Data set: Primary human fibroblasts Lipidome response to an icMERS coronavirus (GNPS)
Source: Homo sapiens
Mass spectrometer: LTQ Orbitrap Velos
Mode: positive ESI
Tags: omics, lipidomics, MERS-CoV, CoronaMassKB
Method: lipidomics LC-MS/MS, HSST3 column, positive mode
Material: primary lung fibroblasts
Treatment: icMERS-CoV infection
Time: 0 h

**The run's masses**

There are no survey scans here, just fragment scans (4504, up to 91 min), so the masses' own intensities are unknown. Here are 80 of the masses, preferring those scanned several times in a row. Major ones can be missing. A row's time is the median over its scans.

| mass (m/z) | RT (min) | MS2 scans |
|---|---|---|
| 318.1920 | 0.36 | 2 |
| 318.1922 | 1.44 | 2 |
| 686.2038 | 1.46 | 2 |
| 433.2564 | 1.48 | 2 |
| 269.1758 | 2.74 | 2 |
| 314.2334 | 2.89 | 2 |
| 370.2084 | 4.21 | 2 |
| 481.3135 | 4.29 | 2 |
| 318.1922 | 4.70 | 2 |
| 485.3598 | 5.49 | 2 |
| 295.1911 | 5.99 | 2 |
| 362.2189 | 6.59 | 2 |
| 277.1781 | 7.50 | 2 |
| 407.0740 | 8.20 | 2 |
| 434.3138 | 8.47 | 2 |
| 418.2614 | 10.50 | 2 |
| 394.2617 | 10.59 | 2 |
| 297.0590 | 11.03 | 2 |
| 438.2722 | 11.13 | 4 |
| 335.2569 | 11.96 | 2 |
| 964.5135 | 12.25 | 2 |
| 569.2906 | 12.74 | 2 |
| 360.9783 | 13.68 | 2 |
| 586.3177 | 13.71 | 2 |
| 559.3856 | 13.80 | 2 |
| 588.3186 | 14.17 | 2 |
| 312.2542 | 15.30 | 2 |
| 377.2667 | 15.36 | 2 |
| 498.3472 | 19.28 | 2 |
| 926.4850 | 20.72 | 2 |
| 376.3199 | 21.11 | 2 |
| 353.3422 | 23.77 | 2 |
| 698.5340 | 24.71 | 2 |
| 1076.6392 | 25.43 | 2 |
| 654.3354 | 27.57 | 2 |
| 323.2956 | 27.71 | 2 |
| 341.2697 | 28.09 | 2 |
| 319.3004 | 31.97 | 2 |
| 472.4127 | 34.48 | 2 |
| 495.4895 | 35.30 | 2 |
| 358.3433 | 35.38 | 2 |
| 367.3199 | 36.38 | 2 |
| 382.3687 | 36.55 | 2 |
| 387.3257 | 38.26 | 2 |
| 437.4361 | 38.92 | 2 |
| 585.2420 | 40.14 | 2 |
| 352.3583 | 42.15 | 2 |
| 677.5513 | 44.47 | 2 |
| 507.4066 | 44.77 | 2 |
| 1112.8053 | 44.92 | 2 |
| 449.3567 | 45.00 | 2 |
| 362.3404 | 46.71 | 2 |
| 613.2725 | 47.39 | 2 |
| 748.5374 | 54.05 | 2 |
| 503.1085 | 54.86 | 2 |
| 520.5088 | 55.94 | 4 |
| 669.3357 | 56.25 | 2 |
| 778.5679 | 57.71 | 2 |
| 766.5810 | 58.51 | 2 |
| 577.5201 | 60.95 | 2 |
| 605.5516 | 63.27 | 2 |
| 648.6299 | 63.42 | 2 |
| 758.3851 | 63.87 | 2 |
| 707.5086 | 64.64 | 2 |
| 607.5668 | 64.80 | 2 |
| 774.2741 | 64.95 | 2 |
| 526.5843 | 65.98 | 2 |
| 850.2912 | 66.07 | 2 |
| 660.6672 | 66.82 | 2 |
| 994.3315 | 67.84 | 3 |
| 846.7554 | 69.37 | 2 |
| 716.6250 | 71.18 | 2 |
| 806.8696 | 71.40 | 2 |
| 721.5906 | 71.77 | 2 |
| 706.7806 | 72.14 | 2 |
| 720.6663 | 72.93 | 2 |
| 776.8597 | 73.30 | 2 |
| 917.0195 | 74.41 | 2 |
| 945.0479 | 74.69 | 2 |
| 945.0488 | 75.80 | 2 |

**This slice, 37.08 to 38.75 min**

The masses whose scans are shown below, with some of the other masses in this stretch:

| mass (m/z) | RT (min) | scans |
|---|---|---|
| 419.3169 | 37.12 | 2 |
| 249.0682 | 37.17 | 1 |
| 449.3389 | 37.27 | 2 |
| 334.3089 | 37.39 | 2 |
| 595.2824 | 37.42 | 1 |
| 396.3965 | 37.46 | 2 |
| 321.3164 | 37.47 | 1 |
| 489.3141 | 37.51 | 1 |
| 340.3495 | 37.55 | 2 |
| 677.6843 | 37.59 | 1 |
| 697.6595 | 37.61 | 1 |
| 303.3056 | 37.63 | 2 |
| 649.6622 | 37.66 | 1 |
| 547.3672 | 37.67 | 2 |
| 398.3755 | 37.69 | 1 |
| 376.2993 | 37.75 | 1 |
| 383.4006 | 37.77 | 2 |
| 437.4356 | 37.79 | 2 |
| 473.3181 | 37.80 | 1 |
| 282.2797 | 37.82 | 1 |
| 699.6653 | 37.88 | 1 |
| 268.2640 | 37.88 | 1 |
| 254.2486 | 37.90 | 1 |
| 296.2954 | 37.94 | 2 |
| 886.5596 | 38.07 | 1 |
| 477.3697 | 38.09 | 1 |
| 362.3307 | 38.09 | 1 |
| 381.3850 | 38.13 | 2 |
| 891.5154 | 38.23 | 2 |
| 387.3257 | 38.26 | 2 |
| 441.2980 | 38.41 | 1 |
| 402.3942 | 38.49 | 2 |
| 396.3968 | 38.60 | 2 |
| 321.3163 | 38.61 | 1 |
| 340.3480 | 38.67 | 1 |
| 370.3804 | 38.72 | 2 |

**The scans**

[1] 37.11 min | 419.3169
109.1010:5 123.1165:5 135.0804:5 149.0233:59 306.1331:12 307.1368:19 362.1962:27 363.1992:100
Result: Likely formula C26H42O4 ([M+H]+, ion C26H43O4+). Much of the strong signal is not assigned to this ion.

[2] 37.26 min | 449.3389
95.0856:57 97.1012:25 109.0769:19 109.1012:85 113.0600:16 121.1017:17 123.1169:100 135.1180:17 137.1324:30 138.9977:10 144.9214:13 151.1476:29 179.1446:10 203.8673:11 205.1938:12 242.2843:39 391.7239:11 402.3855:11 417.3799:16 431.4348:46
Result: Tentative composition C26H45N2O4+.
Peaks: m/z 242.2843 C16H36N+ | m/z 151.1476 C11H19+ | m/z 137.1324 C10H17+ | m/z 135.1180 C10H15+ | m/z 123.1169 C9H15+ | m/z 121.1017 C9H13+ | m/z 113.0600 C6H9O2+ | m/z 109.1012 C8H13+ | m/z 109.0769 C6H9N2+ | m/z 97.1012 C7H13+ | m/z 95.0856 C7H11+

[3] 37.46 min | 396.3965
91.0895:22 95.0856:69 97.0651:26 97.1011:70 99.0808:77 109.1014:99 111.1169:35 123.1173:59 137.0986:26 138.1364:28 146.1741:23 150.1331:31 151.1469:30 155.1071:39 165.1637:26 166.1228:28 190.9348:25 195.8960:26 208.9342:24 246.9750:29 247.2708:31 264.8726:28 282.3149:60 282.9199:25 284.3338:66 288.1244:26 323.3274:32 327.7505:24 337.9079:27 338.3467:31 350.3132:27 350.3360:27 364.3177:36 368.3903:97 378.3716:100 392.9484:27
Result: By mass alone: 165.1637 C12H21+, 155.1071 C9H15O2+, 123.1173 C9H15+, 111.1169 C8H15+, 109.1014 C8H13+, 99.0808 C6H11O+, 97.1011 C7H13+, 97.0651 C6H9O+, 95.0856 C7H11+. No confident formula. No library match.

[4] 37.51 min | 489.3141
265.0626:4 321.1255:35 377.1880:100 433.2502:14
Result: Likely formula C29H45O4P ([M+H]+, ion C29H46O4P+).
Chance of each structure for C29H45O4P [M+H]+: bis(2,4-ditert-butylphenyl) methyl phosphate, COP(=O)(Oc1ccc(C(C)(C)C)cc1C(C)(C)C)Oc1ccc(C(C)(C)C)cc1C(C)(C)C: 24% | something else: 76%
Peaks: m/z 433.2502 C25H38O4P+ loss of C4H8 | m/z 377.1880 C21H30O4P+ | m/z 321.1255 C17H22O4P+ | m/z 265.0626 C13H14O4P+

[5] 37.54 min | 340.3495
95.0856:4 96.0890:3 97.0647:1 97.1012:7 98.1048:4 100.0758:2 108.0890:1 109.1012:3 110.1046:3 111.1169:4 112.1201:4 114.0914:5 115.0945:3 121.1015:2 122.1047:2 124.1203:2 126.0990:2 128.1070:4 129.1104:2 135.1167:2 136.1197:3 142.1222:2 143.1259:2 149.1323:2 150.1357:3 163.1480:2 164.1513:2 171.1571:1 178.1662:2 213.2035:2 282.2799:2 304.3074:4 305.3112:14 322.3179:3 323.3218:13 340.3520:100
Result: Mass differences fit NH3 to 323.3218, H2O + NH3 to 305.3112. By mass alone: 135.1167 C10H15+, 121.1015 C9H13+, 111.1169 C8H15+, 109.1012 C8H13+, 97.1012 C7H13+, 95.0856 C7H11+. No confident formula. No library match.

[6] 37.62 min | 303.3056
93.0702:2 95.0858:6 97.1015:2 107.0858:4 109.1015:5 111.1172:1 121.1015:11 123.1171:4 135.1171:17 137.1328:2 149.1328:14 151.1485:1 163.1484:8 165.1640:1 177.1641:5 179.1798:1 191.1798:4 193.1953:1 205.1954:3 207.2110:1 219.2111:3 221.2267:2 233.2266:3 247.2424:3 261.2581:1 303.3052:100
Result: Composition C22H39+; not identified further.
Chance of each structure for C22H38 [M+H]+: CCC=CCC=CCC=CCC=CCCCCCCCCC (in silico): 11% | something else: 89%
Peaks: m/z 303.3052 C22H39+ precursor | m/z 261.2581 C19H33+ loss of C3H6 | m/z 247.2424 C18H31+ loss of C4H8 | m/z 233.2266 C17H29+ loss of C5H10 | m/z 221.2267 C16H29+ loss of C6H10 | m/z 219.2111 C16H27+ loss of C6H12 | m/z 207.2110 C15H27+ loss of C7H12 | m/z 205.1954 C15H25+ loss of C7H14 | m/z 193.1953 C14H25+ | m/z 191.1798 C14H23+ | m/z 179.1798 C13H23+ | m/z 177.1641 C13H21+ | m/z 165.1640 C12H21+ | m/z 163.1484 C12H19+ | m/z 151.1485 C11H19+ | m/z 149.1328 C11H17+ | m/z 137.1328 C10H17+ | m/z 135.1171 C10H15+ | m/z 123.1171 C9H15+ | m/z 121.1015 C9H13+ | m/z 111.1172 C8H15+ | m/z 109.1015 C8H13+ | m/z 107.0858 C8H11+ | m/z 97.1015 C7H13+ | m/z 95.0858 C7H11+ | m/z 93.0702 C7H9+

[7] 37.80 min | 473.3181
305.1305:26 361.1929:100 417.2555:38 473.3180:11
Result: Likely formula C29H45O3P ([M+H]+, ion C29H46O3P+). Likely class: Benzene and substituted derivatives.
Peaks: m/z 473.3180 C29H46O3P+ precursor | m/z 417.2555 C25H38O3P+ loss of C4H8 | m/z 361.1929 C21H30O3P+ | m/z 305.1305 C17H22O3P+

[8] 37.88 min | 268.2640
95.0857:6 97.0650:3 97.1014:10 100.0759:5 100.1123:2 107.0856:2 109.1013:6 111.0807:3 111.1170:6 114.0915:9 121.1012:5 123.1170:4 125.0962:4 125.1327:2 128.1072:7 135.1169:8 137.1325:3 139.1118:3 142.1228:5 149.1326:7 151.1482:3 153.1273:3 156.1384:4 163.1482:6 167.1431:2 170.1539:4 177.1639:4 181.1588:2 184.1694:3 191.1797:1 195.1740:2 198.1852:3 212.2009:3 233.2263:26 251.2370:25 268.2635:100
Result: Likely the lipid FA 17:1 amide (C17H33NO, [M+H]+).
Peaks: m/z 268.2635 C17H34NO+ precursor | m/z 251.2370 C17H31O+ loss of NH3 | m/z 233.2263 C17H29+ loss of H2O + NH3 | m/z 212.2009 C13H26NO+ loss of C4H8 | m/z 198.1852 C12H24NO+ loss of C5H10 | m/z 195.1740 C13H23O+ loss of C4H11N | m/z 191.1797 C14H23+ | m/z 184.1694 C11H22NO+ loss of C6H12 | m/z 181.1588 C12H21O+ loss of C5H13N | m/z 170.1539 C10H20NO+ loss of C7H14 | m/z 167.1431 C11H19O+ | m/z 156.1384 C9H18NO+ | m/z 153.1273 C10H17O+ | m/z 151.1482 C11H19+ | m/z 142.1228 C8H16NO+ | m/z 139.1118 C9H15O+ | m/z 137.1325 C10H17+ | m/z 135.1169 C10H15+ | m/z 128.1072 C7H14NO+ | m/z 125.1327 C9H17+ | m/z 125.0962 C8H13O+ | m/z 123.1170 C9H15+ | m/z 121.1012 C9H13+ | m/z 114.0915 C6H12NO+ | m/z 111.1170 C8H15+ | m/z 111.0807 C7H11O+ | m/z 109.1013 C8H13+ | m/z 107.0856 C8H11+ | m/z 100.1123 C6H14N+ | m/z 100.0759 C5H10NO+ | m/z 97.1014 C7H13+ | m/z 97.0650 C6H9O+ | m/z 95.0857 C7H11+

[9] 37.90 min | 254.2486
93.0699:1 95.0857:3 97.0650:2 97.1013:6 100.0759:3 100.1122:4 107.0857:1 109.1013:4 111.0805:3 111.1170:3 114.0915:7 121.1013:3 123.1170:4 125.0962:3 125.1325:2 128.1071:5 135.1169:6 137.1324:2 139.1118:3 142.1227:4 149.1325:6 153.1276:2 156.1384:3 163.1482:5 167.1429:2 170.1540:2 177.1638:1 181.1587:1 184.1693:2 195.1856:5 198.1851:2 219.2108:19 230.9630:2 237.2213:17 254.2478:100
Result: Likely formula C16H31NO ([M+H]+, ion C16H32NO+). Likely class: Fatty Acyls.
Peaks: m/z 254.2478 C16H32NO+ precursor | m/z 237.2213 C16H29O+ loss of NH3 | m/z 219.2108 C16H27+ loss of H2O + NH3 | m/z 198.1851 C12H24NO+ loss of C4H8 | m/z 184.1693 C11H22NO+ loss of C5H10 | m/z 181.1587 C12H21O+ loss of C4H11N | m/z 177.1638 C13H21+ | m/z 170.1540 C10H20NO+ loss of C6H12 | m/z 167.1429 C11H19O+ loss of C5H13N | m/z 156.1384 C9H18NO+ loss of C7H14 | m/z 153.1276 C10H17O+ | m/z 142.1227 C8H16NO+ | m/z 139.1118 C9H15O+ | m/z 137.1324 C10H17+ | m/z 135.1169 C10H15+ | m/z 128.1071 C7H14NO+ | m/z 125.1325 C9H17+ | m/z 125.0962 C8H13O+ | m/z 123.1170 C9H15+ | m/z 121.1013 C9H13+ | m/z 114.0915 C6H12NO+ | m/z 111.1170 C8H15+ | m/z 111.0805 C7H11O+ | m/z 109.1013 C8H13+ | m/z 107.0857 C8H11+ | m/z 100.1122 C6H14N+ | m/z 100.0759 C5H10NO+ | m/z 97.1013 C7H13+ | m/z 97.0650 C6H9O+ | m/z 95.0857 C7H11+ | m/z 93.0699 C7H9+

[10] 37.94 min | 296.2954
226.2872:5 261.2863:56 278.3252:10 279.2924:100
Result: Likely formula C19H37NO ([M+H]+, ion C19H38NO+). This scan alone may not settle the call.

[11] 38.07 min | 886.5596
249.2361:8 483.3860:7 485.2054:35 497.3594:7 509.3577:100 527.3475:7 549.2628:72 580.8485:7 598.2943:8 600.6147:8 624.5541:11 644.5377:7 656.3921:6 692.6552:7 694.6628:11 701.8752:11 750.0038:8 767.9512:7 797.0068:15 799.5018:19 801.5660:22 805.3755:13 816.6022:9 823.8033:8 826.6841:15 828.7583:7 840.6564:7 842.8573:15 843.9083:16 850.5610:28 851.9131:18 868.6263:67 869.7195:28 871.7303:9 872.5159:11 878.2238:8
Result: Tentative composition C50H81NO10P+. This ion alone may not settle the call.

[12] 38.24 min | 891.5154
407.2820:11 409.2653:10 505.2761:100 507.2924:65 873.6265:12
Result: Tentative composition C50H77NaO10P+. This scan alone may not settle the call.

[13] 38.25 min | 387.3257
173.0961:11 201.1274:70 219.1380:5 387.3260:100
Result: Tentative composition C26H43O2+.
Peaks: m/z 387.3260 C26H43O2+ precursor | m/z 219.1380 C14H19O2+ | m/z 201.1274 C14H17O+ | m/z 173.0961 C12H13O+

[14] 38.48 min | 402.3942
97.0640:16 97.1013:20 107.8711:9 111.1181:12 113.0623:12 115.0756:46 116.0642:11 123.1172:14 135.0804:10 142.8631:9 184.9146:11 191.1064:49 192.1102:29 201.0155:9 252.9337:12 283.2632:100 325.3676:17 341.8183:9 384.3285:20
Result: By mass alone: 123.1172 C9H15+, 97.1013 C7H13+. Tentative formulas, best first: C24H52NO3+ 0.26. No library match.

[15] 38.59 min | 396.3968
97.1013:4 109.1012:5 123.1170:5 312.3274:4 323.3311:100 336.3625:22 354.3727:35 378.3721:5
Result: By mass alone: 109.1012 C8H13+. Tentative formulas, best first: C24H50N3O+ 0.15. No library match.

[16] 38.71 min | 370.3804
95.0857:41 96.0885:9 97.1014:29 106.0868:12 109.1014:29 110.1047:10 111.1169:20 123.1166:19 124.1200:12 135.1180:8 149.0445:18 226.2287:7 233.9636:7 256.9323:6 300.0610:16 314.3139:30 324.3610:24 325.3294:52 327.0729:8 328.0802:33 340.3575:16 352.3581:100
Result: Tentative composition C22H48N3O+. This scan alone may not settle the call.

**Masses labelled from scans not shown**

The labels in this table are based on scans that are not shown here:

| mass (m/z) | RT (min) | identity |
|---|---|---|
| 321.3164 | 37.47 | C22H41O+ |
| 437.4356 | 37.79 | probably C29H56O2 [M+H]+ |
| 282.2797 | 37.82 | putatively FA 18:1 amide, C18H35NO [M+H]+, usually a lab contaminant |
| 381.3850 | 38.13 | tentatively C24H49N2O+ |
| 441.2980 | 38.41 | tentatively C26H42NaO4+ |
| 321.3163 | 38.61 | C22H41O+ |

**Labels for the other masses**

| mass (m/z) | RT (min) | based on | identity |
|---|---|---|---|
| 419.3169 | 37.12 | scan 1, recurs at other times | probably C26H42O4 [M+H]+ (the spectrum may be mixed) (perhaps background, or a peak's tail) |
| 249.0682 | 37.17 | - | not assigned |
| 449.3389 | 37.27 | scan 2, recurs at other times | tentatively C26H45N2O4+ (perhaps background, or a peak's tail) |
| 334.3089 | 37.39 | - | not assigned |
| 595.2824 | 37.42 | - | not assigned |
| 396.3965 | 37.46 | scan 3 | not assigned |
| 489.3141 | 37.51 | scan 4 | probably C29H45O4P [M+H]+ |
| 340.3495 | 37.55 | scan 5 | not assigned |
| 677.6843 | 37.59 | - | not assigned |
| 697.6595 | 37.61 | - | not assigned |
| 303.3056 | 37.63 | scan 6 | C22H39+ |
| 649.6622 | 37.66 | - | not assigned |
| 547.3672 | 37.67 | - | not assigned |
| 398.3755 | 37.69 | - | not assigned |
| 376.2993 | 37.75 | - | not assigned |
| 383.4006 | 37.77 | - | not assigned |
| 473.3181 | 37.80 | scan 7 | probably C29H45O3P [M+H]+ |
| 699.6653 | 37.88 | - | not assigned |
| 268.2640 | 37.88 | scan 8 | likely FA 17:1 amide, C17H33NO [M+H]+, usually a lab contaminant |
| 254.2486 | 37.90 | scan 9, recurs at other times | probably C16H31NO [M+H]+ (perhaps background, or a peak's tail) |
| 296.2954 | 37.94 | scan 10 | probably C19H37NO [M+H]+ |
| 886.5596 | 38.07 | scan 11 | tentatively C50H81NO10P+ |
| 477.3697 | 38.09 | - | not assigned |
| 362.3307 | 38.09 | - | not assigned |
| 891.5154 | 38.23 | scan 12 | tentatively C50H77NaO10P+ |
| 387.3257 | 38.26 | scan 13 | tentatively C26H43O2+ |
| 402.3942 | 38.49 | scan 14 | not assigned |
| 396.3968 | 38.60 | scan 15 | not assigned |
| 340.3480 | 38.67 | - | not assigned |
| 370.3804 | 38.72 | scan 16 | tentatively C22H48N3O+ |